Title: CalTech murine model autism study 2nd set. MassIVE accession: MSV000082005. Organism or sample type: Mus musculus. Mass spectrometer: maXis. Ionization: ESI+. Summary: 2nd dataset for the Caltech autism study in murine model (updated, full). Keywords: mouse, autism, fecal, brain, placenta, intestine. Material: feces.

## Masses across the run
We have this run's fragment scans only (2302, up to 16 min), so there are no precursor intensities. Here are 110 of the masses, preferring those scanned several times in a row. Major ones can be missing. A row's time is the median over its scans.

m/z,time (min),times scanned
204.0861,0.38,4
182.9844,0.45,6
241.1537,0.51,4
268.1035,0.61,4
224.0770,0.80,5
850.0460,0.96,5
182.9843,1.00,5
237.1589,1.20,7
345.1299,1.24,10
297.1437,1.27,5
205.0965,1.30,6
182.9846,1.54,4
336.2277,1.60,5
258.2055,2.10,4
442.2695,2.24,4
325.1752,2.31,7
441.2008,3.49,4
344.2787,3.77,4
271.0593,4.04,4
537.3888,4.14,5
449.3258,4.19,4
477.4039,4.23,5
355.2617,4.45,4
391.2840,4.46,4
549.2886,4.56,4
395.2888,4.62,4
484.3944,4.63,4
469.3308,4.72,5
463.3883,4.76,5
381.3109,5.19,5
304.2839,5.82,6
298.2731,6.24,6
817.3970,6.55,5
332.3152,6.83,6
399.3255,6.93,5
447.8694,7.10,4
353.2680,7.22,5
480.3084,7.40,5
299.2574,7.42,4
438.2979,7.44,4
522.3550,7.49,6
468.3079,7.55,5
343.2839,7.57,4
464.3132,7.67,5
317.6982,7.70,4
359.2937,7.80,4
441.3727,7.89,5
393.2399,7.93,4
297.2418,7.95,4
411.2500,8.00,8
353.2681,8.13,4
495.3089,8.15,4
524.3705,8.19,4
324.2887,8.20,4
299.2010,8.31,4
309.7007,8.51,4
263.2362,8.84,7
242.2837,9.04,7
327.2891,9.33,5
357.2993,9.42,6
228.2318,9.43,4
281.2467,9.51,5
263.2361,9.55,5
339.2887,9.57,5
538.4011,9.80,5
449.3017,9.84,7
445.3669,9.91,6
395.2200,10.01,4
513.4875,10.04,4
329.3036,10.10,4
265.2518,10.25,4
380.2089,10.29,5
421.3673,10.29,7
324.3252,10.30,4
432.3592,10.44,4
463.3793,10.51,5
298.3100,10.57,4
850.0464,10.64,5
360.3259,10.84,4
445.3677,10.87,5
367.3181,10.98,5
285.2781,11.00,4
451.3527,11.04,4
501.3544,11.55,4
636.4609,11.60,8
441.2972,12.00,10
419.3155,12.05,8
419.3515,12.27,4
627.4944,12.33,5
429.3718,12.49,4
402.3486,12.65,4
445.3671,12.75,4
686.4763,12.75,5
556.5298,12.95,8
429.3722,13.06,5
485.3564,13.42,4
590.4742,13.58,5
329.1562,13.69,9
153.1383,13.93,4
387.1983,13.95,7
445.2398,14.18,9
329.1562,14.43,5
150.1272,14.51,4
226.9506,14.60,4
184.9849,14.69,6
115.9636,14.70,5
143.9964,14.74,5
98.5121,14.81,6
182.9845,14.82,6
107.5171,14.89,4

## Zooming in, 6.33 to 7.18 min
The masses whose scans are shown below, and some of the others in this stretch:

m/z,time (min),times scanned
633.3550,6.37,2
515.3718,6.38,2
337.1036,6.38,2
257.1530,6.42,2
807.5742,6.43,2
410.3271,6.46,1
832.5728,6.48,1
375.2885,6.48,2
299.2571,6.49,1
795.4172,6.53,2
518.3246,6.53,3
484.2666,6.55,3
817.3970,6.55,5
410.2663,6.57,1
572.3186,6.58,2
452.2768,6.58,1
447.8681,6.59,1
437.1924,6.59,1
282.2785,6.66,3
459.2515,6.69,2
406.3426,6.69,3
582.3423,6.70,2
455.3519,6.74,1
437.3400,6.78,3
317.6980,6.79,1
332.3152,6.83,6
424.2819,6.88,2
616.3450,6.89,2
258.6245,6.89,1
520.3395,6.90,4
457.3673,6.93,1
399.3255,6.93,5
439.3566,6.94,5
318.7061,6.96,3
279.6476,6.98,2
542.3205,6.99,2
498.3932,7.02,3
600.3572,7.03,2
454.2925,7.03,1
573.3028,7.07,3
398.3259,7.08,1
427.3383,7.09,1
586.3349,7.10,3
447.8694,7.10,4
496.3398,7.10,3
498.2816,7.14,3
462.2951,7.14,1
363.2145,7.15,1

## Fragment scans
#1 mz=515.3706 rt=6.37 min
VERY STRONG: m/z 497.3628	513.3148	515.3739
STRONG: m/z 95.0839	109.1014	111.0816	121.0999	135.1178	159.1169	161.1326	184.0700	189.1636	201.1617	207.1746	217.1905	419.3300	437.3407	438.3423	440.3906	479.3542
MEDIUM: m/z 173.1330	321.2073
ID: Ion formula probably C32H51O5+. This scan alone may not settle the call. Estimated probability 0.88.
Annotated peaks:
  95.0839 = C7H11+
  109.1014 = C8H13+
  121.0999 = C9H13+
  159.1169 = C12H15+
  161.1326 = C12H17+
  173.1330 = C13H17+
  189.1636 = C14H21+
  201.1617 = C15H21+
  207.1746 = C14H23O+
  419.3300 = C30H43O+
  437.3407 = C30H45O2+ (C2H6O3 lost)
  497.3628 = C32H49O4+ (H2O lost)
  515.3739 = C32H51O5+ (precursor)

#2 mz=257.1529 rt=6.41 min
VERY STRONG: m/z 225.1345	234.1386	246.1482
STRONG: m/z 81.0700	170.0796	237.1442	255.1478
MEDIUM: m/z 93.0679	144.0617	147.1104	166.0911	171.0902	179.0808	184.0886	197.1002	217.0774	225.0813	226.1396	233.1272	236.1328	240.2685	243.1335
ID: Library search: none. Formula: undetermined. Precursor loses HF to 237.1442. Small ions: 81.0700 C6H9+.

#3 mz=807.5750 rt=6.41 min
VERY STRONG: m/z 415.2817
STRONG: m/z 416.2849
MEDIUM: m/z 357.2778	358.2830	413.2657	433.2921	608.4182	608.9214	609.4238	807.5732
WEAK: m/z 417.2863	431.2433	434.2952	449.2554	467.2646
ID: Composition C48H80NaO8+; not identified further. Estimated probability 1.00. Likely class: Steroids and steroid derivatives.

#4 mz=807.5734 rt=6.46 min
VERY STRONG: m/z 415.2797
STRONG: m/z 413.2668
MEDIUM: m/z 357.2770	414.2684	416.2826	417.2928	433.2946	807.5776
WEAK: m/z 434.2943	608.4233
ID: Composition C48H80NaO8+; not identified further. Estimated probability 1.00.
Annotated peaks:
  417.2928 = C24H42NaO4+
  433.2946 = C26H41O5+
  807.5776 = C48H80NaO8+ (precursor)

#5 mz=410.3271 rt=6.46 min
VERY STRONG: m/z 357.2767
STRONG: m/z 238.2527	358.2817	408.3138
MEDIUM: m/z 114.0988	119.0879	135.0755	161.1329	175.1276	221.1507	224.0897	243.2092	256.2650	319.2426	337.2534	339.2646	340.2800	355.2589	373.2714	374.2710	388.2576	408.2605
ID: Composition C24H44NO4+; not identified further. Estimated probability 0.93.
Annotated peaks:
  161.1329 = C12H17+
  238.2527 = C16H32N+
  339.2646 = C24H35O+
  357.2767 = C24H37O2+ (2 H2O + NH3 lost)
Chance of each structure for C24H40O4 [M+NH4]+:
  Hyodeoxycholic acid, CC(CCC(=O)O)C1CCC2C3CC(O)C4CC(O)CCC4(C)C3CCC12C, p=10%
  ChenoDeoxyCholic acid, CC(CCC(=O)O)C1CCC2C3C(O)CC4CC(O)CCC4(C)C3CCC12C, p=4%
  Isodeoxycholic acid, CC(CCC(=O)O)C1CCC2C3C(O)CC4CCCCC4(C)C3CC(O)C12C, p=4%
  Deoxycholic acid, CC(CCC(=O)O)C1CCC2C3CCC4CC(O)CCC4(C)C3CC(O)C12C, p=3%
  something else, p=79%

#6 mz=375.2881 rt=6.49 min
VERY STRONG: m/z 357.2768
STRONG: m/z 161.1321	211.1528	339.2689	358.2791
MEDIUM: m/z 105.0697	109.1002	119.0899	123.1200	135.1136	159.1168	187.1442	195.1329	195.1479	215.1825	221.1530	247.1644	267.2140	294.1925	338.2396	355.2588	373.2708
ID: Composition C24H39O3+; not identified further.

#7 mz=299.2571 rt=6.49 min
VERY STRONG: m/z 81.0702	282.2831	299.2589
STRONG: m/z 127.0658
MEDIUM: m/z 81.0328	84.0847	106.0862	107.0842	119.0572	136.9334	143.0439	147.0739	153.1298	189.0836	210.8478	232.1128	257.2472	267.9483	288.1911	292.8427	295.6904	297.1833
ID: Ion formula probably C18H35O3+. This scan alone may not settle the call. Some main peaks are unassigned, so the spectrum may be mixed.

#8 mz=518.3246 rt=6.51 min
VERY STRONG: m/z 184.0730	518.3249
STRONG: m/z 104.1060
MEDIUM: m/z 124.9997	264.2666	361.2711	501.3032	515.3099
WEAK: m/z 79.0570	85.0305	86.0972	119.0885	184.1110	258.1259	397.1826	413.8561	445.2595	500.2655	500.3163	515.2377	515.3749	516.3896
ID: Lipid: LPC 18:3 (C26H48NO7P, [M+H]+).
Annotated peaks:
  86.0972 = C5H12N+
  104.1060 = C5H14NO+
  124.9997 = C2H6O4P+
  184.0730 = C5H15NO4P+
  184.1110 = C13H14N+
  264.2666 = C18H34N+
  361.2711 = C23H37O3+
  518.3249 = C26H49NO7P+ (precursor)

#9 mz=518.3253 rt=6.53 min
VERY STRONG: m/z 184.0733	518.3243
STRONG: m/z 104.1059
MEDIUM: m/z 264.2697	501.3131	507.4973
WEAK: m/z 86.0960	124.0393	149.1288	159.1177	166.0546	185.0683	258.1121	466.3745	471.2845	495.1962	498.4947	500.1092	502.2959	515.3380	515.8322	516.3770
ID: Fragments are those of a lysophosphatidylcholine. Mass fits LPC 18:3, C26H48NO7P, as [M+H]+.
Annotated peaks:
  86.0960 = C5H12N+
  104.1059 = C5H14NO+
  184.0733 = C5H15NO4P+
  258.1121 = C15H16NO3+
  471.2845 = C25H44O6P+ (CH5NO lost)
  518.3243 = C26H49NO7P+ (precursor)

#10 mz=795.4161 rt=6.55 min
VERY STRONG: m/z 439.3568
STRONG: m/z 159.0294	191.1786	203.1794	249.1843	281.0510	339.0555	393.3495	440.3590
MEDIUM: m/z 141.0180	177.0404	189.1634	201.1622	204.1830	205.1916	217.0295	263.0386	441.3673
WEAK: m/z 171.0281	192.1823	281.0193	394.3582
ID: [M+H]+ of C41H62O15; a weak lead is Betavulgaroside IV, CC1(C)CCC2(C(=O)O)CCC3(C)C(=CCC4C5(C)CCC(OC6OC(C(=O)O)C(O)C(OC(OCC(=O)O)C(O)C(=O)O)C6O)C(C)(C)C5CCC43C)C2C1 or something close to it. Estimated probability 0.68.
Annotated peaks:
  141.0180 = C6H5O4+
  159.0294 = C6H7O5+
  171.0281 = C7H7O5+
  189.1634 = C14H21+
  191.1786 = C14H23+
  201.1622 = C15H21+
  203.1794 = C15H23+
  249.1843 = C16H25O2+
  263.0386 = C9H11O9+
  281.0510 = C9H13O10+
  339.0555 = C11H15O12+
  393.3495 = C29H45+
  439.3568 = C30H47O2+

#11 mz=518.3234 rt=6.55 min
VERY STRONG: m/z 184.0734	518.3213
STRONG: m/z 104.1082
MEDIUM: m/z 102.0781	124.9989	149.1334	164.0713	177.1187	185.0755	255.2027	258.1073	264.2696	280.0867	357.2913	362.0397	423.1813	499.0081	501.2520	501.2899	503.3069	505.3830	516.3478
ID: Tentatively the lipid LPC 18:3 (C26H48NO7P, [M+H]+).

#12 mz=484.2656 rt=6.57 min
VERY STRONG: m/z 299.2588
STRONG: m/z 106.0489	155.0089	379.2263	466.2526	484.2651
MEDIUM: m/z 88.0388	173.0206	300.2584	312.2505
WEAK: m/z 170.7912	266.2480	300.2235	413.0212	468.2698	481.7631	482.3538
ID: Tentatively the lipid LPS 15:0 (C21H42NO9P, [M+H]+). Estimated probability 0.53.
Annotated peaks:
  88.0388 = C3H6NO2+
  106.0489 = C3H8NO3+
  155.0089 = C3H8O5P+
  173.0206 = C3H10O6P+
  299.2588 = C18H35O3+
  312.2505 = C18H34NO3+
  466.2526 = C21H41NO8P+ (H2O lost)
  484.2651 = C21H43NO9P+ (precursor)

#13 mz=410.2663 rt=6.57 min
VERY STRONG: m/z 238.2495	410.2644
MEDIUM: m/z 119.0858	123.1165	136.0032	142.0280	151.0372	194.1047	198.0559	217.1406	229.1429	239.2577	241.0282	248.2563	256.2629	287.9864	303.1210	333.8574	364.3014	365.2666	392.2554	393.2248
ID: Ion formula probably C19H41NO6P+. This scan alone may not settle the call.

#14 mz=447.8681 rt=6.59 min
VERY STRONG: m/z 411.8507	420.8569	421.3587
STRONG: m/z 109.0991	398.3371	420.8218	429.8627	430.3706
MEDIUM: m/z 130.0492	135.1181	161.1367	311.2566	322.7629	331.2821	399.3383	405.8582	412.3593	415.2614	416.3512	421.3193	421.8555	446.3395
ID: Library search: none. Formula: undetermined. Precursor loses HCN to 420.8569. Small ions: 130.0492 C5H8NO3+.

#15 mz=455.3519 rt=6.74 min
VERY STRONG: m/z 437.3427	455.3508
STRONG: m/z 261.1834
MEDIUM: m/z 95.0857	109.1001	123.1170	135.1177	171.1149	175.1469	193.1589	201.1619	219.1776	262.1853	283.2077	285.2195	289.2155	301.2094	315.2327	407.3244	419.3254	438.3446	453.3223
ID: Composition C30H47O3+; not identified further. Estimated probability 1.00.
Annotated peaks:
  95.0857 = C7H11+
  109.1001 = C8H13+
  123.1170 = C9H15+
  171.1149 = C13H15+
  175.1469 = C13H19+
  193.1589 = C13H21O+
  201.1619 = C15H21+
  261.1834 = C17H25O2+
  285.2195 = C20H29O+
  289.2155 = C19H29O2+
  315.2327 = C21H31O2+
  437.3427 = C30H45O2+ (H2O lost)
  455.3508 = C30H47O3+ (precursor)

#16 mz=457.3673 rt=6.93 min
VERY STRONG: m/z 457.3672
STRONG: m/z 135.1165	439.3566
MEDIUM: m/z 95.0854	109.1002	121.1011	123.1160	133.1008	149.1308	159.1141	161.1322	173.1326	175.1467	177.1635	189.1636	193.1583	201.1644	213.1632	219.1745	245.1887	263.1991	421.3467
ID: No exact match. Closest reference: Soyaspongenol C, CC1(C)C=CC2(C)CCC3(C)C(=CCC4C5(C)CCC(O)C(C)(CO)C5CCC43C)C2C1 ([M+H]+ 441.3727), shifted by +15.9949 (+O). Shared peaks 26, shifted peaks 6. So [M+H]+ of C30H48O3. The link is tentative.
Annotated peaks:
  95.0854 = C7H11+
  109.1002 = C8H13+
  121.1011 = C9H13+
  123.1160 = C9H15+
  133.1008 = C10H13+
  135.1165 = C10H15+
  149.1308 = C11H17+
  161.1322 = C12H17+
  173.1326 = C13H17+
  175.1467 = C13H19+
  177.1635 = C13H21+
  189.1636 = C14H21+
  193.1583 = C13H21O+
  201.1644 = C15H21+
  213.1632 = C16H21+
  219.1745 = C15H23O+
  245.1887 = C17H25O+
  263.1991 = C17H27O2+
  439.3566 = C30H47O2+ (H2O lost)
  457.3672 = C30H49O3+ (precursor)

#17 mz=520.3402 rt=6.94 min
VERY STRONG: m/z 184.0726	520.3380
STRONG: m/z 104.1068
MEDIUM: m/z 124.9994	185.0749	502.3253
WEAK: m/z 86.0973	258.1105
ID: Level 3: LPC 18:2 | C26H50NO7P | [M+H]+.
Annotated peaks:
  104.1068 = C5H14NO+
  124.9994 = C2H6O4P+
  184.0726 = C5H15NO4P+
  502.3253 = C26H49NO6P+ (H2O lost)
  520.3380 = C26H51NO7P+ (precursor)

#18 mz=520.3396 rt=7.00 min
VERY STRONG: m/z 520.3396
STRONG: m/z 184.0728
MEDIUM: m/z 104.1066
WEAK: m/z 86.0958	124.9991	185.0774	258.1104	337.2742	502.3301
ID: Lipid: LPC 18:2 (C26H50NO7P, [M+H]+).
Annotated peaks:
  86.0958 = C5H12N+
  104.1066 = C5H14NO+
  124.9991 = C2H6O4P+
  184.0728 = C5H15NO4P+
  502.3301 = C26H49NO6P+ (H2O lost)
  520.3396 = C26H51NO7P+ (precursor)

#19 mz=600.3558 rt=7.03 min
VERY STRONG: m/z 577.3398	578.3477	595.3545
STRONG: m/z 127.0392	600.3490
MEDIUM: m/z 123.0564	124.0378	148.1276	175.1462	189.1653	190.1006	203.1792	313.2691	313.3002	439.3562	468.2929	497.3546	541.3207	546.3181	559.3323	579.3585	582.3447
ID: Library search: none. Formula: undetermined. Precursor loses H2O to 582.3447, 3 H2O to 546.3181. Small ions: 127.0392 C6H7O3+.

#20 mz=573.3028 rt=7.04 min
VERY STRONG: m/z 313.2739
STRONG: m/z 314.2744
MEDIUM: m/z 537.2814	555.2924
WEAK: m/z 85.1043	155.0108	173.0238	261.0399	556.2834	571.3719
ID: Probably LPI 16:0, C25H49O12P, as [M+H]+. Estimated probability 0.75.
Annotated peaks:
  155.0108 = C3H8O5P+
  261.0399 = C13H9O6+
  313.2739 = C19H37O3+
  537.2814 = C25H46O10P+ (2 H2O lost)
  555.2924 = C25H48O11P+ (H2O lost)

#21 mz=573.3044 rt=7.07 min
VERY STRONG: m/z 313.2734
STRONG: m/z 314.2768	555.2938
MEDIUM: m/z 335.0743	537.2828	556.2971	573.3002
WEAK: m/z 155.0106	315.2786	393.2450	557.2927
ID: Probably LPI 16:0, C25H49O12P, as [M+H]+. Estimated probability 0.86.
Annotated peaks:
  155.0106 = C3H8O5P+
  313.2734 = C19H37O3+
  335.0743 = C9H20O11P+
  537.2828 = C25H46O10P+ (2 H2O lost)
  555.2938 = C25H48O11P+ (H2O lost)
  573.3002 = C25H50O12P+ (precursor)

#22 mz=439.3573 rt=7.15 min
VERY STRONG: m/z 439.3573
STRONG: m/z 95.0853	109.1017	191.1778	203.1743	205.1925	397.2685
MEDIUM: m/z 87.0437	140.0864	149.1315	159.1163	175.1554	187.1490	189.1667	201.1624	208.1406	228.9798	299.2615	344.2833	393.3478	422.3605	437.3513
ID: Composition C30H47O2+; not identified further. Some main peaks are unassigned, so the spectrum may be mixed.

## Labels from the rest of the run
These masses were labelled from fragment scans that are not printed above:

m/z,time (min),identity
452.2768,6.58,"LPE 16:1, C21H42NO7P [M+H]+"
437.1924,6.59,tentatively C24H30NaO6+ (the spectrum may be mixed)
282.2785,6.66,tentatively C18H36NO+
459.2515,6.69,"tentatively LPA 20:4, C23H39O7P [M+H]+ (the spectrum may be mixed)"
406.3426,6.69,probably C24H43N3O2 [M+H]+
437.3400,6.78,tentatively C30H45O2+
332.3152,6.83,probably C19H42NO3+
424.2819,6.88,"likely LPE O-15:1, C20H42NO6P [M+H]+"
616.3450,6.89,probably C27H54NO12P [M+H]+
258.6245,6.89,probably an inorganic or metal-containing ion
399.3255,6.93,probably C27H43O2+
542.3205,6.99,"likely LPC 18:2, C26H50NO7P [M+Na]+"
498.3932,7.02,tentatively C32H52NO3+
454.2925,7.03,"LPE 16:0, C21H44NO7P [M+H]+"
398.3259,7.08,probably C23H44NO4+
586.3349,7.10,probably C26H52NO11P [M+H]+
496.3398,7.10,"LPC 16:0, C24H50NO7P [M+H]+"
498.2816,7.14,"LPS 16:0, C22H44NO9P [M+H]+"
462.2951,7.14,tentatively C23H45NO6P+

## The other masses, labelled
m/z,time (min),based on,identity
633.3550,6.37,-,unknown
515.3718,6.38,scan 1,tentatively C32H51O5+
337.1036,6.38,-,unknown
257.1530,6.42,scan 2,unknown
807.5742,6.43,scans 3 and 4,C48H80NaO8+
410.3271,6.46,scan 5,C24H44NO4+
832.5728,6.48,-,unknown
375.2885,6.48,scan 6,probably C24H39O3+
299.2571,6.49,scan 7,tentatively C18H35O3+ (the spectrum may be mixed)
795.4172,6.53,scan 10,"tentatively Betavulgaroside IV or an isomer, C41H62O15 [M+H]+"
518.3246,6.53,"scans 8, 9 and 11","LPC 18:3, C26H48NO7P [M+H]+"
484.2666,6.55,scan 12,"tentatively LPS 15:0, C21H42NO9P [M+H]+"
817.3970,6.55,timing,probably [M+Na]+ of the molecule that gives 795.4172 (tentatively Betavulgaroside IV or an isomer)
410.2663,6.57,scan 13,tentatively C19H41NO6P+
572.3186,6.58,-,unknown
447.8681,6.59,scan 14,unknown
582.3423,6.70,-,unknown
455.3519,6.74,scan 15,C30H47O3+
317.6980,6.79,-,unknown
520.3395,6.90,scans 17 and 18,"LPC 18:2, C26H50NO7P [M+H]+"
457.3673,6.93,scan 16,probably C30H48O3 [M+H]+
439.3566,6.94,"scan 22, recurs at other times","probably C30H47O2+ (the spectrum may be mixed) (perhaps background, or a peak's tail)"
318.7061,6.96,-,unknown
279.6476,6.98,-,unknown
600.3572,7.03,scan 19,unknown
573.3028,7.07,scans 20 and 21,"likely LPI 16:0, C25H49O12P [M+H]+"
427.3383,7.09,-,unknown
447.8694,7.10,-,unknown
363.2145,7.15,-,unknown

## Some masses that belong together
- At 6.53 min, 2 masses probably come from one molecule, tentatively Betavulgaroside IV or an isomer (C41H62O15): 795.4172 [M+H]+ and 817.3970 [M+Na]+.